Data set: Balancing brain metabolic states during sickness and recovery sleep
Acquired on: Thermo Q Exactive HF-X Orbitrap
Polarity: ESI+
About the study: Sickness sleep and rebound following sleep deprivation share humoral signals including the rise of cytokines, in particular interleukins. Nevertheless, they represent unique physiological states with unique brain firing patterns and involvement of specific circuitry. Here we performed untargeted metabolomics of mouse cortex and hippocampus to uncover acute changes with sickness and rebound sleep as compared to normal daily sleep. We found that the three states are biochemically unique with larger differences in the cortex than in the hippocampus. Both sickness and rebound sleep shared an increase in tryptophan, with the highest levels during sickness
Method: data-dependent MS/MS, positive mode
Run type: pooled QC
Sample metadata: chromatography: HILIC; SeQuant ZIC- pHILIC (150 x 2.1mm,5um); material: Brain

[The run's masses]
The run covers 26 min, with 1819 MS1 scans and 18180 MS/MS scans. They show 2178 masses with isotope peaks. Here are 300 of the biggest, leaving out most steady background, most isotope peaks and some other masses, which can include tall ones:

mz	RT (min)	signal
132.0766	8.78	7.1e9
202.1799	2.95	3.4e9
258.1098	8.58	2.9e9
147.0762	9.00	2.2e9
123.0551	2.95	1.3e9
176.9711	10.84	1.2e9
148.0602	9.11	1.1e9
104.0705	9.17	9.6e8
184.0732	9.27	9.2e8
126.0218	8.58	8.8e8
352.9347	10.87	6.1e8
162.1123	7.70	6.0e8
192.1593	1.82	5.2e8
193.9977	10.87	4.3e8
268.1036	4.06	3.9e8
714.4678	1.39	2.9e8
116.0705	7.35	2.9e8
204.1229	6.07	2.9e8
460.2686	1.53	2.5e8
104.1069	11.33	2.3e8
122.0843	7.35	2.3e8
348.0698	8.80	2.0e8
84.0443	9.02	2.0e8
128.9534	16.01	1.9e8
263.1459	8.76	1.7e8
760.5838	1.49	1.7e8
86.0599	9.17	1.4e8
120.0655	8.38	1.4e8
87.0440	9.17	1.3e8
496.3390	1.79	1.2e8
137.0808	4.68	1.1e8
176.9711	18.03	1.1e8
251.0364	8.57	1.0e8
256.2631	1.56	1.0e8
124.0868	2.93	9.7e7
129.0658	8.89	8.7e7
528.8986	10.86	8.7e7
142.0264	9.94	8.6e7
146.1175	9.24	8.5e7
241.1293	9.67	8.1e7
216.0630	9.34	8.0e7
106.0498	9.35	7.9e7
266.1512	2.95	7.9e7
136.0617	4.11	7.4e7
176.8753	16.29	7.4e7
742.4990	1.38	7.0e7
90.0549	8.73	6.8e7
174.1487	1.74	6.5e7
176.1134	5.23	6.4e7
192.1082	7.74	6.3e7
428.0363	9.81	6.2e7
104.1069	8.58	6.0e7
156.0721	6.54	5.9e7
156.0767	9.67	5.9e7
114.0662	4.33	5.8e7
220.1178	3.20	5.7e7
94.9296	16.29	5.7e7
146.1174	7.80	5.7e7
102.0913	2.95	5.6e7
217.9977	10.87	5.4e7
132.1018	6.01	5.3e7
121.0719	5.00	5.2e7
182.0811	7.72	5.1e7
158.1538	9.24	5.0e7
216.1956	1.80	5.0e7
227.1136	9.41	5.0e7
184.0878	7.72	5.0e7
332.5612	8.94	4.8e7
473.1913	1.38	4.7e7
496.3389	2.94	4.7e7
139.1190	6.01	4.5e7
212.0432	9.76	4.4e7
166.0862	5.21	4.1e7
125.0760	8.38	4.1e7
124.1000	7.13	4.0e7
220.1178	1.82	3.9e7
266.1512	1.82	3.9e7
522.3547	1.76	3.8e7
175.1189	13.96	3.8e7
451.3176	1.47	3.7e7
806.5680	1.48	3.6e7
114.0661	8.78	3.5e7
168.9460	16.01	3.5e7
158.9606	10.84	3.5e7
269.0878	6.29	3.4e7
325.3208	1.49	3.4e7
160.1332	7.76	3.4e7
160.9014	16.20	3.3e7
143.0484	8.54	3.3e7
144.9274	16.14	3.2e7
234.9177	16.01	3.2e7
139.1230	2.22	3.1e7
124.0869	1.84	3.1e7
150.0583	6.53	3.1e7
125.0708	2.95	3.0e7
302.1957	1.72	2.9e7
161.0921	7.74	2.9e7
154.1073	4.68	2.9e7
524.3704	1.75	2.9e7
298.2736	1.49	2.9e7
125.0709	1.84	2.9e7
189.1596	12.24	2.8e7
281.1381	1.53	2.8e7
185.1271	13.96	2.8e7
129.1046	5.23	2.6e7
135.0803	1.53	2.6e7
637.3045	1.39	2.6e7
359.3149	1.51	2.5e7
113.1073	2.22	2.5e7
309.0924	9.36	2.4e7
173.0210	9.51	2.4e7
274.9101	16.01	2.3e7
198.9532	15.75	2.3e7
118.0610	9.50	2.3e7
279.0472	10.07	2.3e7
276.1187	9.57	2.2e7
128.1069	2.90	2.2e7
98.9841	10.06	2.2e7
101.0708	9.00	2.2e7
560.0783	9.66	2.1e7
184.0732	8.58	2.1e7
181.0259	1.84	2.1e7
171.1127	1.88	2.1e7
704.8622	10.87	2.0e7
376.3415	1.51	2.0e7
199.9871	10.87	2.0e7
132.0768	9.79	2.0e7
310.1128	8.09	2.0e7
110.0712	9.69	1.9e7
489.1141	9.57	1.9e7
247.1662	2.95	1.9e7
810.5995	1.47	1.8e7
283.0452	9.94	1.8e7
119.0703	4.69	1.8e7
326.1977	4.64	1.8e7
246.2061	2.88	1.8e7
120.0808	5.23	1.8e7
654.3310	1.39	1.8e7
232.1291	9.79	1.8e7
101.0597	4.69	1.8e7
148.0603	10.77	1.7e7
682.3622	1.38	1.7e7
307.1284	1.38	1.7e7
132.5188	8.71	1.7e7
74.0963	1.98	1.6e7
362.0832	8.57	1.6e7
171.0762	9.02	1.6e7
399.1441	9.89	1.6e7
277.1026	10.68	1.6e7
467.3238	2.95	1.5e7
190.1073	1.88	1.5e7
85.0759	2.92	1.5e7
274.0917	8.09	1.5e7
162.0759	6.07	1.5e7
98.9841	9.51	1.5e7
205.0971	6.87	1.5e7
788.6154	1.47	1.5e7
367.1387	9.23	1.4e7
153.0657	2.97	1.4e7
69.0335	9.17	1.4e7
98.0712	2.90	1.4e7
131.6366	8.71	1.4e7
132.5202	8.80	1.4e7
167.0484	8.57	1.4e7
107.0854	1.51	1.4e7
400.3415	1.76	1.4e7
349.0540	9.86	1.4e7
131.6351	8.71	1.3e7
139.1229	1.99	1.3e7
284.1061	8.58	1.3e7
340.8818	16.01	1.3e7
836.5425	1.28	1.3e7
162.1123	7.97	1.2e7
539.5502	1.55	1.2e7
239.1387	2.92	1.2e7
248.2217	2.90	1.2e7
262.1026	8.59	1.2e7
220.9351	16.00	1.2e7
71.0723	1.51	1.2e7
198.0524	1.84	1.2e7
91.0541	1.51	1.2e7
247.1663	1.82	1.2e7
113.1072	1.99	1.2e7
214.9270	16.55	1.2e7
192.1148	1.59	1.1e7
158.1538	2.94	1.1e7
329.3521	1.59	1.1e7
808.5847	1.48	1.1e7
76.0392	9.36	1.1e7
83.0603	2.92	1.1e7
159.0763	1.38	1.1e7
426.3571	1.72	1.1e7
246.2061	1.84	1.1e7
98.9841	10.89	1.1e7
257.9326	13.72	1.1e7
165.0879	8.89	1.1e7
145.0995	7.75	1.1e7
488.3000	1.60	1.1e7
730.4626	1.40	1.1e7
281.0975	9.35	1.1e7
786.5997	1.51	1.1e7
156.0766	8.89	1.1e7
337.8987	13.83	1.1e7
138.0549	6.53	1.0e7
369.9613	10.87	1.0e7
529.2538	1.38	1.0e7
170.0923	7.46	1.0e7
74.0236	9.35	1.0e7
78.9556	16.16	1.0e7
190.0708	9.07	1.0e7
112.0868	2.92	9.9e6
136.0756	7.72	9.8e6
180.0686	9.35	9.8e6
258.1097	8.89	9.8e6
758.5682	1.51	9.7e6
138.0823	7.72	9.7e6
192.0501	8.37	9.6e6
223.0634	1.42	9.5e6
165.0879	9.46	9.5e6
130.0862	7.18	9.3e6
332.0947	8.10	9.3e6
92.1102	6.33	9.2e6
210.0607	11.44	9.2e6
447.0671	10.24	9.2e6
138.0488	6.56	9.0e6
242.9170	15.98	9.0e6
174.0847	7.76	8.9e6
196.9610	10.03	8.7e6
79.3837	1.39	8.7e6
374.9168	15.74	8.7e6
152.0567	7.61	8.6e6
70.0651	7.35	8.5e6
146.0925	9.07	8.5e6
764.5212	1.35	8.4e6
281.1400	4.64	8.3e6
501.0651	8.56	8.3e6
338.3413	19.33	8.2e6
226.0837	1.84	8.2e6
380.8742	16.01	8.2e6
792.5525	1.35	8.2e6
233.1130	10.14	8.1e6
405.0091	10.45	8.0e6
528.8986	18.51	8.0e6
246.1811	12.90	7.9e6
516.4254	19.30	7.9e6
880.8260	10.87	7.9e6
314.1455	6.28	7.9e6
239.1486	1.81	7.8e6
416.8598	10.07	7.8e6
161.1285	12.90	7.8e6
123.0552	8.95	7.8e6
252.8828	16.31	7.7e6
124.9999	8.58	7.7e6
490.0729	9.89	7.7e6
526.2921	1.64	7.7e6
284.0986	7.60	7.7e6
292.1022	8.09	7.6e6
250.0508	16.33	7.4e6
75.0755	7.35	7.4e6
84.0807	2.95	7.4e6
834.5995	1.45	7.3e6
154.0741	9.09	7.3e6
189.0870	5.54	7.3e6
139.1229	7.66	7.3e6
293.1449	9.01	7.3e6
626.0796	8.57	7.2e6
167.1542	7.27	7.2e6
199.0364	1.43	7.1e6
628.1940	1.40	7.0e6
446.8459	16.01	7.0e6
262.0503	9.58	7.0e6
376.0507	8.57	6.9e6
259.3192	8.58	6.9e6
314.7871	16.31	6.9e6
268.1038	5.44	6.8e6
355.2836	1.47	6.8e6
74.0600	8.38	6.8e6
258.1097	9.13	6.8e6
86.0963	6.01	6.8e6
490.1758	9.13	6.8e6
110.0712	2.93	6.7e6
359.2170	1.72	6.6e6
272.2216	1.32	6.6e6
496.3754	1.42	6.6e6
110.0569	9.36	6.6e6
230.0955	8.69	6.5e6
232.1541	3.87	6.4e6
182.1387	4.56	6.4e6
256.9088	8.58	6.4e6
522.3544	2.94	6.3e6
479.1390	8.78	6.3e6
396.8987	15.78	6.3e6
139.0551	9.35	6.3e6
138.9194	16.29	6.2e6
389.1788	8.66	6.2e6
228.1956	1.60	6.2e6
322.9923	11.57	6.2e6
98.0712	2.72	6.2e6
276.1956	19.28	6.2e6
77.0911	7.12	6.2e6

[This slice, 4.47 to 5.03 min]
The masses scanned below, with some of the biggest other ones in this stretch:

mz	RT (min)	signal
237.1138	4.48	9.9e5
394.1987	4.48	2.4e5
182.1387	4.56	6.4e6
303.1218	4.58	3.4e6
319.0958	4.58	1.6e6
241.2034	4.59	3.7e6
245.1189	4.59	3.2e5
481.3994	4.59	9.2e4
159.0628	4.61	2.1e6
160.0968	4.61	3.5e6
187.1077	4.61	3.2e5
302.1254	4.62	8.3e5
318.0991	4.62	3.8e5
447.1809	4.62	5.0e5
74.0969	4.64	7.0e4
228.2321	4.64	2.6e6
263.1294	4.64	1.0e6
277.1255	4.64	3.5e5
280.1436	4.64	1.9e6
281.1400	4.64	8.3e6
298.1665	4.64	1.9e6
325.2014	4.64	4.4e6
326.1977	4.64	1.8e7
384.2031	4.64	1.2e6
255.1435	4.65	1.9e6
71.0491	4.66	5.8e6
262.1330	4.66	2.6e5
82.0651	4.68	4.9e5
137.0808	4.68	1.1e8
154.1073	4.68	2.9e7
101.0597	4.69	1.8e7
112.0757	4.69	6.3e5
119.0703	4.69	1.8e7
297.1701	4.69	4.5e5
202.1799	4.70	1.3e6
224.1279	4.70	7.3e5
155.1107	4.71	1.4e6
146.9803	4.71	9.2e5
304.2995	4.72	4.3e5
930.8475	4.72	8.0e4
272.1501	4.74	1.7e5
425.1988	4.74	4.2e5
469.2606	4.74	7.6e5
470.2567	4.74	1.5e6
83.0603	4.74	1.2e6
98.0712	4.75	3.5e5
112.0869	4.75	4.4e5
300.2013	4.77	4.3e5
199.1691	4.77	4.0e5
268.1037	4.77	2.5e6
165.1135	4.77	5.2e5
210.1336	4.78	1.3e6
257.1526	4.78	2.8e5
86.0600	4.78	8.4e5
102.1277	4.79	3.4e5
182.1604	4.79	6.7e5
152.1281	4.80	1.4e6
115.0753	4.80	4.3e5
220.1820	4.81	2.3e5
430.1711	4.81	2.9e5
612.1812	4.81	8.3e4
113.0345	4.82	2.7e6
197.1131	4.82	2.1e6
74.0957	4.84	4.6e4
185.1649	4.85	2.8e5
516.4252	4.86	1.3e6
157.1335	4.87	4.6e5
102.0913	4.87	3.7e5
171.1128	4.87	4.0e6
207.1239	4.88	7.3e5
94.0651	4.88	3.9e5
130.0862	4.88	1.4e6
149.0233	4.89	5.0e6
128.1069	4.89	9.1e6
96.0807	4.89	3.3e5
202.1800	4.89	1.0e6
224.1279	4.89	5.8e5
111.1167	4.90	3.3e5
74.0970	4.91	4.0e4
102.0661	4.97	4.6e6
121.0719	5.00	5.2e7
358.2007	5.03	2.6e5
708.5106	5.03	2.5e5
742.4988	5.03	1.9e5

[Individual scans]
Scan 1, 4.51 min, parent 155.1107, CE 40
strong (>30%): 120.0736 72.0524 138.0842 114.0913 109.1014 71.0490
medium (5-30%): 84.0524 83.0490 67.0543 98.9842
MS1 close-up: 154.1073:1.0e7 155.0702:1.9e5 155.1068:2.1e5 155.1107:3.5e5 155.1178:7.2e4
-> Ion formula C5H16NO4+; adduct and structure open. The selected precursor is its M+1 isotope peak. The spectrum may be mixed.

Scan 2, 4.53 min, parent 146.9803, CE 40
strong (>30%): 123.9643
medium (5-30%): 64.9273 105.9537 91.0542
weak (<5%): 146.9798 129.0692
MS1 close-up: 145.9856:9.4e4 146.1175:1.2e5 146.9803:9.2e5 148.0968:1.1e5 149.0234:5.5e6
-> Probably not a sample metabolite as such: magnesium adduct ion, MgC2H4N2O2Cl+.

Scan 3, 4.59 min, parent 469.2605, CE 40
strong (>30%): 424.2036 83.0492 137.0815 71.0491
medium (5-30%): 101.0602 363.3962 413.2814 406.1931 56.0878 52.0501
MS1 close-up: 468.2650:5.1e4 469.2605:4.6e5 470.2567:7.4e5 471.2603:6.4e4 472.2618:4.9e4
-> Mass differences fit C2H7N to 424.2036. By mass alone: 101.0602 C5H9O2+, 83.0492 C5H7O+, 71.0491 C4H7O+.

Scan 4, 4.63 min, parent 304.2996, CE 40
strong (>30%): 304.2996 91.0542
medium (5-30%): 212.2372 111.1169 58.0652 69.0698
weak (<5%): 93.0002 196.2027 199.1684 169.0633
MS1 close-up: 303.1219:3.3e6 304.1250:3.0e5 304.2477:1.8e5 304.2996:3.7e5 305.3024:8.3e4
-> [M]+ of C21H38N: Benzododecinium, CCCCCCCCCCCC[N+](C)(C)Cc1ccccc1, or an isomer much like it. Class: Benzene and substituted derivatives.
Fragment ions: 58.0652: C3H8N+; 69.0698: C5H9+; 91.0542: C7H7+; 111.1169: C8H15+; 212.2372: C14H30N+ loss of C7H8; 304.2996: precursor

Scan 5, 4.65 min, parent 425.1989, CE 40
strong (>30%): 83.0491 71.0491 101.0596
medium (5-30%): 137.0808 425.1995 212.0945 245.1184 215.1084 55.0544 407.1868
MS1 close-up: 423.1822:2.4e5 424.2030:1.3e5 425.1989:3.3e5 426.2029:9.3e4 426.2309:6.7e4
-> By mass alone: 137.0808 C5H13O4+, 101.0596 C5H9O2+, 83.0491 C5H7O+, 71.0491 C4H7O+, 55.0544 C4H7+.

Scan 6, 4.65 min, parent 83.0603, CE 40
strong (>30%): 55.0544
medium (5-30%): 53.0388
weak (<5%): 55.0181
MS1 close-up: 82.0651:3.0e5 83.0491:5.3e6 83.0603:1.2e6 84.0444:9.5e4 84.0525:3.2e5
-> C4H7N2+; most likely C4H6N2 as [M+H]+. No structure assigned. The spectrum may be mixed.

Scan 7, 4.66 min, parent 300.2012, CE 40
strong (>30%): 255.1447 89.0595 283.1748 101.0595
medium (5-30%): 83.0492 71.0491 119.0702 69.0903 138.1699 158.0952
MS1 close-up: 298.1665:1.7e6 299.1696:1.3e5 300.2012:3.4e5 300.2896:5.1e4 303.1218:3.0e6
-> Ion formula probably C12H30NO7+.
Fragment ions: 71.0491: C4H7O+; 83.0492: C5H7O+; 89.0595: C4H9O2+; 101.0595: C5H9O2+; 119.0702: C5H11O3+; 283.1748: C12H27O7+ loss of NH3
Ranked candidates for C12H26O7 [M+NH4]+: Hexaethylene glycol, OCCOCCOCCOCCOCCOCCO 0.21; something else 0.79

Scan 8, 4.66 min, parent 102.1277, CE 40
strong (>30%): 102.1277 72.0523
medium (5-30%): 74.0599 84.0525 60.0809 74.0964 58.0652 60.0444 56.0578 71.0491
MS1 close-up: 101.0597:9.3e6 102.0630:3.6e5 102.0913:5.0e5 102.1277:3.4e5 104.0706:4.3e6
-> C6H16N+; most likely C6H15N as [M+H]+. No structure assigned. The spectrum may be mixed.

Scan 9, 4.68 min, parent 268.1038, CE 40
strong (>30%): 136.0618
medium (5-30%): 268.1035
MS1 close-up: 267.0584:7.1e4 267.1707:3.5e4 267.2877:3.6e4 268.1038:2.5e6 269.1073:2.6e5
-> Ion formula C10H14N5O4+; adduct and structure open. A better scan would help confirm this.
Fragment ions: 136.0618: C5H6N5+; 268.1035: precursor
Ranked candidates for C10H13N5O4 [M+H]+: Adenosine, Nc1ncnc2c1ncn2C1OC(CO)C(O)C1O 0.24; 2-(6-aminopurin-9-yl)-5-methoxyoxolane-3,4-diol, COC1OC(n2cnc3c(N)ncnc32)C(O)C1O 0.05; 2-(hydroxymethyl)-5-(2-imino-1H-purin-9-yl)oxolane-3,4-diol, N=c1nc2c(c[nH]1)ncn2C1OC(CO)C(O)C1O 0.05; something else 0.66

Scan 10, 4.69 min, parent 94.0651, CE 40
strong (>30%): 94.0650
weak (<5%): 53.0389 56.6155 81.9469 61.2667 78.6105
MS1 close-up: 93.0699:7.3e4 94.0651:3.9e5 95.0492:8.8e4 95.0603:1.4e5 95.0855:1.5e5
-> Ion formula C6H8N+; adduct and structure open. Another ion of the same compound would help confirm this.

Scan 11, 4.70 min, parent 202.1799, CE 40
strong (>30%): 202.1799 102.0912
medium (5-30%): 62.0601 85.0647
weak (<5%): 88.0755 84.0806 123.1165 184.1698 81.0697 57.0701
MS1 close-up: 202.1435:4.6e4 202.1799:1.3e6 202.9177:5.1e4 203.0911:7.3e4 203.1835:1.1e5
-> [M+H]+, C11H23NO2, CC1(C)CC(O)CC(C)(C)N1CCO, 4-Hydroxy-1-(2-hydroxyethyl)-2,2,6,6-tetramethylpiperidine [level 2].
Fragment ions: 62.0601: C2H8NO+; 81.0697: C6H9+; 84.0806: C5H10N+ tetrahydropyridinium (piperidine type); 85.0647: C5H9O+; 88.0755: C4H10NO+; 102.0912: C5H12NO+; 123.1165: C9H15+; 202.1799: precursor

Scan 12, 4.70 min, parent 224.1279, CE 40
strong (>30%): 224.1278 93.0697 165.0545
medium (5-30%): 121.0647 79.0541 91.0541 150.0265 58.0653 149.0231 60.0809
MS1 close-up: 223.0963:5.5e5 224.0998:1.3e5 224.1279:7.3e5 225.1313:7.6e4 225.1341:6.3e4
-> Ion formula C12H18NO3+; adduct and structure open.
Fragment ions: 58.0653: C3H8N+; 60.0809: C3H10N+; 79.0541: C6H7+; 91.0541: C7H7+; 93.0697: C7H9+; 121.0647: C8H9O+; 165.0545: C9H9O3+ loss of C3H9N; 224.1278: precursor

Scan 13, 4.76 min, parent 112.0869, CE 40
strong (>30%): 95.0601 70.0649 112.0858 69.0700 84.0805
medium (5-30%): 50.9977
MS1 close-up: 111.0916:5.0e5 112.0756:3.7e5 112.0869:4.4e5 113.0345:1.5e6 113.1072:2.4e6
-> Ion formula C5H10N3+; adduct and structure open.
Fragment ions: 70.0649: C4H8N+ loss of CH2N2; 95.0601: C5H7N2+ loss of NH3; 112.0858: precursor

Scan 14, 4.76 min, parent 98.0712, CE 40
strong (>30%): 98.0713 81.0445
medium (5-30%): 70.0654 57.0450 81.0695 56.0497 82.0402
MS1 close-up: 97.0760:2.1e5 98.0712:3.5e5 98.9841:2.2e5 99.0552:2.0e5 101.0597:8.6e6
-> C4H8N3+; most likely C4H7N3 as [M+H]+. No structure assigned.
Fragment ions: 56.0497: C3H6N+ loss of CH2N2; 57.0450: C2H5N2+ loss of C2H3N; 81.0445: C4H5N2+ loss of NH3; 82.0402: C3H4N3+ loss of CH4; 98.0713: precursor
Ranked candidates for C4H7N3 [M+H]+: 5-methyl-1H-pyrazol-3-amine, Cc1cc(N)n[nH]1 0.08; 3H-pyrrole-2,5-diamine, NC1=CCC(N)=N1 0.04; something else 0.88

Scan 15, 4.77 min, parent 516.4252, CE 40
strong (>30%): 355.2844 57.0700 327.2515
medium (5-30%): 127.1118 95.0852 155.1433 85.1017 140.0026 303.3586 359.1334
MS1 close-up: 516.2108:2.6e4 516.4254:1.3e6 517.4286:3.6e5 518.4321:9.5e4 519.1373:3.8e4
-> C29H58NO6+; most likely C29H54O6 as [M+NH4]+. No structure assigned. Class: Glycerolipids.
Fragment ions: 57.0700: C4H9+; 85.1017: C6H13+; 95.0852: C7H11+; 127.1118: C8H15O+; 155.1433: C10H19O+; 327.2515: C19H35O4+; 355.2844: C21H39O4+

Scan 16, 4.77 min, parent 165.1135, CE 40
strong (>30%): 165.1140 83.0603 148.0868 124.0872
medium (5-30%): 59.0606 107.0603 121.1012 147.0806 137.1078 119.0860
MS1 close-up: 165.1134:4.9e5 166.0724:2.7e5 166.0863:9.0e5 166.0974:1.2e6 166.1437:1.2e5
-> Ion formula C8H13N4+; adduct and structure open.
Fragment ions: 59.0606: C2H7N2+; 83.0603: C4H7N2+ loss of C4H6N2; 107.0603: C6H7N2+ loss of C2H6N2; 124.0872: C6H10N3+ loss of C2H3N; 148.0868: C8H10N3+ loss of NH3; 165.1140: precursor

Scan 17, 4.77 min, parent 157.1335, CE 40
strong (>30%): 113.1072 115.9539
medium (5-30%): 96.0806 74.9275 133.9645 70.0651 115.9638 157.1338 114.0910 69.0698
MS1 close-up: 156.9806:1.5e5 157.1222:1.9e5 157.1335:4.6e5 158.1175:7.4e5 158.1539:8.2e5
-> Ion formula C8H17N2O+; adduct and structure open.
Fragment ions: 69.0698: C5H9+ loss of C3H8N2O; 70.0651: C4H8N+ loss of C4H9NO; 96.0806: C6H10N+ loss of C2H7NO; 113.1072: C6H13N2+ loss of C2H4O; 114.0910: C6H12NO+ loss of C2H5N; 157.1338: precursor

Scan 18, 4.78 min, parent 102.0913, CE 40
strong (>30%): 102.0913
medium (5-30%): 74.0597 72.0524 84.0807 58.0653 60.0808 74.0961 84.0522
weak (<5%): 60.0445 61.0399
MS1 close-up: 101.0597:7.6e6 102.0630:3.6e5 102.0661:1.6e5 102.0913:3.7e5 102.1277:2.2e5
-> Ion formula C5H12NO+; adduct and structure open.
Fragment ions: 58.0653: C3H8N+ loss of C2H4O; 60.0445: C2H6NO+ loss of C3H6; 60.0808: C3H10N+ loss of C2H2O; 74.0597: C3H8NO+ loss of C2H4; 74.0961: C4H12N+ loss of CO; 84.0807: C5H10N+ loss of H2O; 102.0913: precursor

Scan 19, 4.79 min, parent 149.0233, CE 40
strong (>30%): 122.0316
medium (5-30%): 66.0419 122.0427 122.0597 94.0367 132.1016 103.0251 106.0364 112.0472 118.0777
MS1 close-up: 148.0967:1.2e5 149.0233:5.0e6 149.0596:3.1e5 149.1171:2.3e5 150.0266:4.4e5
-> Ion formula probably C8H5O3+. Much of the strong signal is not assigned to this ion.

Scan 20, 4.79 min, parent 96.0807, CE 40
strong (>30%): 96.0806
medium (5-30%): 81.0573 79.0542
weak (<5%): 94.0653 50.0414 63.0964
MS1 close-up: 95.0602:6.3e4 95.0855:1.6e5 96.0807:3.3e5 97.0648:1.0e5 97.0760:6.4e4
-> Ion formula C6H10N+; adduct and structure open.
Fragment ions: 79.0542: C6H7+ loss of NH3; 96.0806: precursor

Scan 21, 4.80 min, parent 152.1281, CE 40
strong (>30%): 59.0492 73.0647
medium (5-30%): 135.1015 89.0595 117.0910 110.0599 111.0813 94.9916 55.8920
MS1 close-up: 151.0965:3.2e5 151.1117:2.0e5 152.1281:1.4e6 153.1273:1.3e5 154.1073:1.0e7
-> C6H18NO3+; most likely C6H14O3 as [M+NH4]+. No structure assigned. Class: Organooxygen compounds.
Fragment ions: 59.0492: C3H7O+; 73.0647: C4H9O+; 89.0595: C4H9O2+; 117.0910: C6H13O2+ loss of H2O + NH3; 135.1015: C6H15O3+ loss of NH3

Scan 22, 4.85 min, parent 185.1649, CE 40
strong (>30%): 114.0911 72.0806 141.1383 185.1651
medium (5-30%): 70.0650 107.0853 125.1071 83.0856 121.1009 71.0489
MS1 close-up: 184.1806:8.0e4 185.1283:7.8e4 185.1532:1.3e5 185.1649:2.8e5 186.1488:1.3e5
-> Ion formula C10H21N2O+; adduct and structure open.
Fragment ions: 70.0650: C4H8N+; 71.0489: C4H7O+; 72.0806: C4H10N+; 83.0856: C6H11+; 107.0853: C8H11+; 114.0911: C6H12NO+ loss of C4H9N; 121.1009: C9H13+; 125.1071: C7H13N2+ loss of C3H8O; 141.1383: C8H17N2+ loss of C2H4O; 185.1651: precursor

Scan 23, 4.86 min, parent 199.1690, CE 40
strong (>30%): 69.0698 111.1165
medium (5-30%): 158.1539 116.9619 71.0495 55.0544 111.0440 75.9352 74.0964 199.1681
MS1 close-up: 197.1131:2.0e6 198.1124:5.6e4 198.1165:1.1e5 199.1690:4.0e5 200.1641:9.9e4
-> Ion formula C12H23O2+; adduct and structure open.
Fragment ions: 55.0544: C4H7+; 69.0698: C5H9+; 71.0495: C4H7O+; 111.1165: C8H15+ loss of C4H8O2; 199.1681: precursor

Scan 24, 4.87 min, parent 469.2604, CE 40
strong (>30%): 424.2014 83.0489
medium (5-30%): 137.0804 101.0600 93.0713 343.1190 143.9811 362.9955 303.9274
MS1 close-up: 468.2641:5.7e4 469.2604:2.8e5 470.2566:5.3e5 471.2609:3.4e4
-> Mass differences fit C2H7N to 424.2014. By mass alone: 101.0600 C5H9O2+, 83.0489 C5H7O+.

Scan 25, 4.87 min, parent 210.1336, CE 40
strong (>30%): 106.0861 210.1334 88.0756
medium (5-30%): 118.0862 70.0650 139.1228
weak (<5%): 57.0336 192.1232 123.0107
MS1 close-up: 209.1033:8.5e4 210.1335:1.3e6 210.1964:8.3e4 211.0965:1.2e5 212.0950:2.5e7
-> Ion formula C8H20NO5+; adduct and structure open. Class: Organonitrogen compounds.
Fragment ions: 57.0336: C3H5O+; 70.0650: C4H8N+; 88.0756: C4H10NO+; 106.0861: C4H12NO2+; 118.0862: C5H12NO2+ loss of C3H8O3; 192.1232: C8H18NO4+ loss of H2O; 210.1334: precursor

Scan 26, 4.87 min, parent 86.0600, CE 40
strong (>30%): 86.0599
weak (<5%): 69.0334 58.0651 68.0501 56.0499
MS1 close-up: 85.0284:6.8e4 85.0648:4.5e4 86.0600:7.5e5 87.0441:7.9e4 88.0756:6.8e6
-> Tentatively 2-Pyrrolidinone, OC1=NCCC1 or a related isomer (C4H7NO, [M+H]+).
Fragment ions: 56.0499: C3H6N+ loss of CH2O; 58.0651: C3H8N+ loss of CO; 68.0501: C4H6N+ loss of H2O; 69.0334: C4H5O+ loss of NH3; 86.0599: precursor
Ranked candidates: 2-Pyrrolidinone, OC1=NCCC1 as [M+H]+ 0.16; gamma-Aminobutyric acid, NCCCC(=O)O as [M+H-H2O]+ 0.05; something else 0.79

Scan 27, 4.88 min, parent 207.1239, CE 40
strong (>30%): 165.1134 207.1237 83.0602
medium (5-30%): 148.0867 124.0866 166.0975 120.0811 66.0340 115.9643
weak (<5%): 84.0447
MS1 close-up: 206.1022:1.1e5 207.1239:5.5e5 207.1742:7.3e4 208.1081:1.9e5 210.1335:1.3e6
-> Ion formula C10H15N4O+; adduct and structure open.
Fragment ions: 66.0340: C4H4N+; 83.0602: C4H7N2+; 84.0447: C4H6NO+; 120.0811: C8H10N+ loss of C2H5N3O; 124.0866: C6H10N3+ loss of C4H5NO; 148.0867: C8H10N3+ loss of C2H5NO; 165.1134: C8H13N4+ loss of C2H2O; 166.0975: C8H12N3O+ loss of C2H3N; 207.1237: precursor

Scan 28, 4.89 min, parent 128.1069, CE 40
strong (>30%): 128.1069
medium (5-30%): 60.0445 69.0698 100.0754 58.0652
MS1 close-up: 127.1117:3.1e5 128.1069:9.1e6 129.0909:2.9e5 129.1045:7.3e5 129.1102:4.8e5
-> Ion formula C7H14NO+; adduct and structure open.
Fragment ions: 58.0652: C3H8N+ loss of C4H6O; 60.0445: C2H6NO+ loss of C5H8; 69.0698: C5H9+ loss of C2H5NO; 100.0754: C5H10NO+ loss of C2H4; 128.1069: precursor
Ranked candidates for C7H13NO [M+H]+: N-cyclopentylacetamide, CC(=O)NC1CCCC1 0.17; 2,4,4-trimethyl-5,6-dihydro-1,3-oxazine, CC1=NC(C)(C)CCO1 0.04; something else 0.79

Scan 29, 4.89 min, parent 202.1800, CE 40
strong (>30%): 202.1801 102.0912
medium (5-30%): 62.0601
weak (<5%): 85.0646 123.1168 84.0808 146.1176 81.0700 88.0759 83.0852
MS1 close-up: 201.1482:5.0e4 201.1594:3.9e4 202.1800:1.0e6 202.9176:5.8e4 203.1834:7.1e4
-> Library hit: 4-Hydroxy-1-(2-hydroxyethyl)-2,2,6,6-tetramethylpiperidine; C11H23NO2; [M+H]+; CC1(C)CC(O)CC(C)(C)N1CCO.
Fragment ions: 62.0601: C2H8NO+; 81.0700: C6H9+; 83.0852: C6H11+; 84.0808: C5H10N+ tetrahydropyridinium (piperidine type); 85.0646: C5H9O+; 88.0759: C4H10NO+; 102.0912: C5H12NO+; 123.1168: C9H15+; 146.1176: C7H16NO2+ loss of C4H8; 202.1801: precursor

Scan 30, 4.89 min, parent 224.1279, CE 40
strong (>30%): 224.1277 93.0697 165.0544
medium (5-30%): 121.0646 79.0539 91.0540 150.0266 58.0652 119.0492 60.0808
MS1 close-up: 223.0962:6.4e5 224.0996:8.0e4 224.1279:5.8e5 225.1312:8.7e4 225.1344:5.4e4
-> Ion formula C12H18NO3+; adduct and structure open.
Fragment ions: 58.0652: C3H8N+; 60.0808: C3H10N+; 79.0539: C6H7+; 91.0540: C7H7+; 93.0697: C7H9+; 119.0492: C8H7O+; 121.0646: C8H9O+; 165.0544: C9H9O3+ loss of C3H9N; 224.1277: precursor
Ranked candidates for C12H18NO3 [M]+: tyrosine betaine, C[N+](C)(C)C(Cc1ccc(O)cc1)C(=O)O 0.10; C[N+](C)(C)CC(OC(=O)O)c1ccccc1 (in silico) 0.05; something else 0.85

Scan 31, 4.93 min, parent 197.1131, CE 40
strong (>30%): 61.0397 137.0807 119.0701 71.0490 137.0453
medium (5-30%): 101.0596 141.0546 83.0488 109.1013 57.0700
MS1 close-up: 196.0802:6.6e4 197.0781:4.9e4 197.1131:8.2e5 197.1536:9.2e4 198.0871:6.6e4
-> Ion formula probably C6H17N2O5+.
Fragment ions: 57.0700: C4H9+; 71.0490: C4H7O+; 83.0488: C5H7O+; 101.0596: C5H9O2+; 119.0701: C5H11O3+ loss of CH6N2O2; 137.0453: C4H9O5+ loss of C2H8N2; 137.0807: C5H13O4+ loss of CH4N2O

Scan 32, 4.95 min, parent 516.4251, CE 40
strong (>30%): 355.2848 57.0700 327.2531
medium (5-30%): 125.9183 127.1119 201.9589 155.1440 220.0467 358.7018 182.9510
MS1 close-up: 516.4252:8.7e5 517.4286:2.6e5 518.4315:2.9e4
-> C29H58NO6+; most likely C29H54O6 as [M+NH4]+. No structure assigned. Class: Glycerolipids.
Fragment ions: 57.0700: C4H9+; 127.1119: C8H15O+; 327.2531: C19H35O4+; 355.2848: C21H39O4+

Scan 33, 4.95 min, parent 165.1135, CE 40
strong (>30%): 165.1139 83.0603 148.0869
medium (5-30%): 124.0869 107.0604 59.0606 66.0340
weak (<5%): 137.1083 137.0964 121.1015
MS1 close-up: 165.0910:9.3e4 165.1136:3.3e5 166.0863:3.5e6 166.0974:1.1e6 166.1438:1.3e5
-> Ion formula C8H13N4+; adduct and structure open.
Fragment ions: 59.0606: C2H7N2+; 66.0340: C4H4N+ loss of C4H9N3; 83.0603: C4H7N2+ loss of C4H6N2; 107.0604: C6H7N2+ loss of C2H6N2; 124.0869: C6H10N3+ loss of C2H3N; 148.0869: C8H10N3+ loss of NH3; 165.1139: precursor

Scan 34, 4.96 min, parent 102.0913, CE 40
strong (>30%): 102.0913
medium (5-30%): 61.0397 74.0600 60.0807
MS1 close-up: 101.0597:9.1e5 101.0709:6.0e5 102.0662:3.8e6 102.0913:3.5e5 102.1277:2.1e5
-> Ion formula C5H12NO+; adduct and structure open. Possibly formed in the source. The spectrum may be mixed.

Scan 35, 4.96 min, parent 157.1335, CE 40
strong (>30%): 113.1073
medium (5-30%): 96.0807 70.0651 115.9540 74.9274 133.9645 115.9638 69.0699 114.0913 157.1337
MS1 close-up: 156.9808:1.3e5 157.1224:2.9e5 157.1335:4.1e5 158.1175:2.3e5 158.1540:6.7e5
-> Ion formula C8H17N2O+; adduct and structure open.
Fragment ions: 69.0699: C5H9+ loss of C3H8N2O; 70.0651: C4H8N+ loss of C4H9NO; 96.0807: C6H10N+ loss of C2H7NO; 113.1073: C6H13N2+ loss of C2H4O; 114.0913: C6H12NO+ loss of C2H5N; 157.1337: precursor

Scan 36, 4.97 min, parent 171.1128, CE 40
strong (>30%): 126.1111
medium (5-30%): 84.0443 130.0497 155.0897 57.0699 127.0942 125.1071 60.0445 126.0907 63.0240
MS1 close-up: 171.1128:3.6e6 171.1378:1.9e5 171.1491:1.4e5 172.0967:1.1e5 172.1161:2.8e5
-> Ion formula C8H15N2O2+; adduct and structure open. Much of the strong signal is not assigned to this ion.

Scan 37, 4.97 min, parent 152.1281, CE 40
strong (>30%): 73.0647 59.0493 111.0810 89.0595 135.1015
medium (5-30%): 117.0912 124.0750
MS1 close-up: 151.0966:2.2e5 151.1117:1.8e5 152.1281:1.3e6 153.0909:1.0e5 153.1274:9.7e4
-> C6H18NO3+; most likely C6H14O3 as [M+NH4]+. No structure assigned. Class: Organooxygen compounds.
Fragment ions: 59.0493: C3H7O+; 73.0647: C4H9O+; 89.0595: C4H9O2+; 117.0912: C6H13O2+ loss of H2O + NH3; 135.1015: C6H15O3+ loss of NH3
Ranked candidates for C6H14O3 [M+NH4]+: 2-(2-Ethoxyethoxy)ethanol, CCOCCOCCO 0.32; 3-(3-hydroxypropoxy)propan-1-ol, OCCCOCCCO 0.03; something else 0.65

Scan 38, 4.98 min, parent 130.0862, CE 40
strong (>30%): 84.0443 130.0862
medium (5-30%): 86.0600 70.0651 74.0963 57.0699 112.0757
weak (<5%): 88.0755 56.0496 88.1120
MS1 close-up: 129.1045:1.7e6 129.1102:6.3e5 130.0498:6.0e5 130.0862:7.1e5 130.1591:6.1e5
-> C6H12NO2+; most likely C6H11NO2 as [M+H]+. No structure assigned.
Fragment ions: 57.0699: C4H9+ loss of C2H3NO2; 70.0651: C4H8N+ loss of C2H4O2; 74.0963: C4H12N+ loss of C2O2; 84.0443: C4H6NO+ loss of C2H6O; 86.0600: C4H8NO+ loss of C2H4O; 112.0757: C6H10NO+ loss of H2O; 130.0862: precursor

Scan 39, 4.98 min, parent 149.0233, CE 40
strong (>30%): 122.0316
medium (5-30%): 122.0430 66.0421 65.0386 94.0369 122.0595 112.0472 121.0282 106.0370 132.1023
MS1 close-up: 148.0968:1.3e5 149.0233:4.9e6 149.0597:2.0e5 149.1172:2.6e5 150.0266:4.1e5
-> Ion formula probably C8H5O3+. Much of the strong signal is not assigned to this ion.

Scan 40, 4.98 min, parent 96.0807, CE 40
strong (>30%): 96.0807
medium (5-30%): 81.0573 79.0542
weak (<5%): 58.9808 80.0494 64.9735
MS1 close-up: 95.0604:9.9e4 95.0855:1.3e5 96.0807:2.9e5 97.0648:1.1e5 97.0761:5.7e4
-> Ion formula C6H10N+; adduct and structure open.
Fragment ions: 79.0542: C6H7+ loss of NH3; 80.0494: C5H6N+ loss of CH4; 96.0807: precursor

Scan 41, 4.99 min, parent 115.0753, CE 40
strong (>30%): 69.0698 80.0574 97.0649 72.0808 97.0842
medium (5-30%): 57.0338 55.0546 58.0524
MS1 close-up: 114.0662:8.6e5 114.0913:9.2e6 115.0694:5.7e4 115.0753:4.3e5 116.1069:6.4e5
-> C6H11O2+; most likely C6H10O2 as [M+H]+. No structure assigned.
Fragment ions: 55.0546: C4H7+ loss of C2H4O2; 57.0338: C3H5O+ loss of C3H6O; 69.0698: C5H9+ loss of CH2O2; 97.0649: C6H9O+ loss of H2O
Ranked candidates for C6H10O2 [M+H]+: Caprolactone, O=C1CCCCCO1 0.25; Hexane-2,5-dione, CC(=O)CCC(C)=O 0.04; Gamma-Caprolactone, CCC1CCC(=O)O1 0.04; 3,4-hexanedione, CCC(=O)C(=O)CC 0.04; something else 0.63

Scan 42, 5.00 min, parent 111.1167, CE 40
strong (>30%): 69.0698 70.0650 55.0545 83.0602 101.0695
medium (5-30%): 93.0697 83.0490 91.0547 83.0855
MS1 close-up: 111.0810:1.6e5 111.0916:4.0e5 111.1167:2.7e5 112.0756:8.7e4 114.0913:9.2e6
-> Mass differences fit C3H6 to 69.0698, C4H8 to 55.0545. By mass alone: 83.0855 C6H11+, 69.0698 C5H9+, 55.0545 C4H7+. The spectrum may be mixed.

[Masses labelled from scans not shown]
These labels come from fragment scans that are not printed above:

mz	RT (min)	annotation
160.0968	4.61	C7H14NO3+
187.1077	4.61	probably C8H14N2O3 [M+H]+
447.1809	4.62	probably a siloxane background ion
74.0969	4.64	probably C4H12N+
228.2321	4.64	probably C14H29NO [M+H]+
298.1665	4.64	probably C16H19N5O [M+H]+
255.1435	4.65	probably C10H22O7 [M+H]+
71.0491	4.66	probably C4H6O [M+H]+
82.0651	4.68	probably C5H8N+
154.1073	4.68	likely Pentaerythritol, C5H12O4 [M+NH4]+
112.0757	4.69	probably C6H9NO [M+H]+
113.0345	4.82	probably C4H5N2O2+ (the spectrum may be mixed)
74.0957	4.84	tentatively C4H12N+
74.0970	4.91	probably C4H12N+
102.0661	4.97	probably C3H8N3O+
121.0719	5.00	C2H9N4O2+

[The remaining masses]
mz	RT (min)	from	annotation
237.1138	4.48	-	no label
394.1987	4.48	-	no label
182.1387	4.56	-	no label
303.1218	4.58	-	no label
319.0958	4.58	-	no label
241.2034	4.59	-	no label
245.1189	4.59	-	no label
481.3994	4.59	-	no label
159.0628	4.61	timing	probably [M+Na]+ of the molecule that gives 154.1073 (likely Pentaerythritol)
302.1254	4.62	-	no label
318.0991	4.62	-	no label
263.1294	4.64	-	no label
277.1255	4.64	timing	probably [M+Na]+ of the molecule that gives 255.1435 (C10H22O7)
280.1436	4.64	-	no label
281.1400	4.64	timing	probably [M+H-NH3]+ of the molecule that gives 298.1665 (C16H19N5O)
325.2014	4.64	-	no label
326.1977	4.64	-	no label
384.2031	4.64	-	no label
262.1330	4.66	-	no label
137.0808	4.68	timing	probably [M+H]+ of the molecule that gives 154.1073 (likely Pentaerythritol)
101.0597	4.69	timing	probably [M+H-2H2O]+ of the molecule that gives 154.1073 (likely Pentaerythritol)
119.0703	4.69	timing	probably [M+H-H2O]+ of the molecule that gives 154.1073 (likely Pentaerythritol)
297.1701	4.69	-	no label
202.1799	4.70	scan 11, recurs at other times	putatively 4-Hydroxy-1-(2-hydroxyethyl)-2,2,6,6-tetramethylpiperidine, C11H23NO2 [M+H]+, usually a lab contaminant (perhaps background, or a peak's tail)
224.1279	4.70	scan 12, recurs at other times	C12H18NO3+ (perhaps background, or a peak's tail)
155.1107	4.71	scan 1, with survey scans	probably an isotope peak of 154.1073
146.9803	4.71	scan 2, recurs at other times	probably a magnesium adduct ion (perhaps background, or a peak's tail)
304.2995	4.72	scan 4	Benzododecinium or an isomer, C21H38N [M]+, usually a lab contaminant
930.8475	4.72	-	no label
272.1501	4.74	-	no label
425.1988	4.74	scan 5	no label
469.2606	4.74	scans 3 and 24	no label
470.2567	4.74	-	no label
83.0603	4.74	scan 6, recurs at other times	probably C4H6N2 [M+H]+ (the spectrum may be mixed) (perhaps background, or a peak's tail)
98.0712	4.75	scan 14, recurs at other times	probably C4H7N3 [M+H]+ (perhaps background, or a peak's tail)
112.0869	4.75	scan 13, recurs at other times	C5H10N3+ (perhaps background, or a peak's tail)
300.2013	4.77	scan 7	tentatively C12H30NO7+
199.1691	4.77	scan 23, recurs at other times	C12H23O2+ (perhaps background, or a peak's tail)
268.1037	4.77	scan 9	probably C10H14N5O4+
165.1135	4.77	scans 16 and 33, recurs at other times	C8H13N4+ (perhaps background, or a peak's tail)
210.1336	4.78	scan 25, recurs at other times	C8H20NO5+ (perhaps background, or a peak's tail)
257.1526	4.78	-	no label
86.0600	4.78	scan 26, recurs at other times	tentatively 2-Pyrrolidinone or an isomer, C4H7NO [M+H]+ (perhaps background, or a peak's tail)
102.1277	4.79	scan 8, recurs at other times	probably C6H15N [M+H]+ (the spectrum may be mixed) (perhaps background, or a peak's tail)
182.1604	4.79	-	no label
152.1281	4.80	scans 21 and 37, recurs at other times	probably C6H14O3 [M+NH4]+ (perhaps background, or a peak's tail)
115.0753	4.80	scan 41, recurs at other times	probably C6H10O2 [M+H]+ (perhaps background, or a peak's tail)
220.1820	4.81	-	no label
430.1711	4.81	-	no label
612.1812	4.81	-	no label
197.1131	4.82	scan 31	tentatively C6H17N2O5+
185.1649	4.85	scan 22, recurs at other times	C10H21N2O+ (perhaps background, or a peak's tail)
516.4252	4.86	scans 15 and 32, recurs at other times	probably C29H54O6 [M+NH4]+ (perhaps background, or a peak's tail)
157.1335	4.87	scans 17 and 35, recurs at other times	C8H17N2O+ (perhaps background, or a peak's tail)
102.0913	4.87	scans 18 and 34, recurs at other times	C5H12NO+ (perhaps background, or a peak's tail)
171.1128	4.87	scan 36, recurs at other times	probably C8H15N2O2+ (the spectrum may be mixed) (perhaps background, or a peak's tail)
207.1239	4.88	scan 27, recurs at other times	C10H15N4O+ (perhaps background, or a peak's tail)
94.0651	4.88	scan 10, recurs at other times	probably C6H8N+ (perhaps background, or a peak's tail)
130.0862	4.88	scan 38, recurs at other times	probably C6H11NO2 [M+H]+ (perhaps background, or a peak's tail)
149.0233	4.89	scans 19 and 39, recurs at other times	tentatively C8H5O3+ (the spectrum may be mixed) (perhaps background, or a peak's tail)
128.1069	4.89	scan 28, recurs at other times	C7H14NO+ (perhaps background, or a peak's tail)
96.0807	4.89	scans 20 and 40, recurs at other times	C6H10N+ (perhaps background, or a peak's tail)
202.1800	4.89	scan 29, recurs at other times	putatively 4-Hydroxy-1-(2-hydroxyethyl)-2,2,6,6-tetramethylpiperidine, C11H23NO2 [M+H]+, usually a lab contaminant (perhaps background, or a peak's tail)
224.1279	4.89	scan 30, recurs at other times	C12H18NO3+ (perhaps background, or a peak's tail)
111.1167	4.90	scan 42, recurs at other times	no label (perhaps background, or a peak's tail)
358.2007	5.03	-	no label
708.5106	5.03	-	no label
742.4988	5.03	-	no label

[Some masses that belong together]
- At 4.64 min, 2 masses probably come from one molecule, C16H19N5O: 298.1665 [M+H]+ and 281.1400 [M+H-NH3]+.
- At 4.65 min, 2 masses probably come from one molecule, C10H22O7: 255.1435 [M+H]+ and 277.1255 [M+Na]+.
- At 4.68 min, 5 masses probably come from one molecule, likely Pentaerythritol (C5H12O4): 154.1073 [M+NH4]+, 137.0808 [M+H]+, 159.0628 [M+Na]+, 119.0703 [M+H-H2O]+ and 101.0597 [M+H-2H2O]+.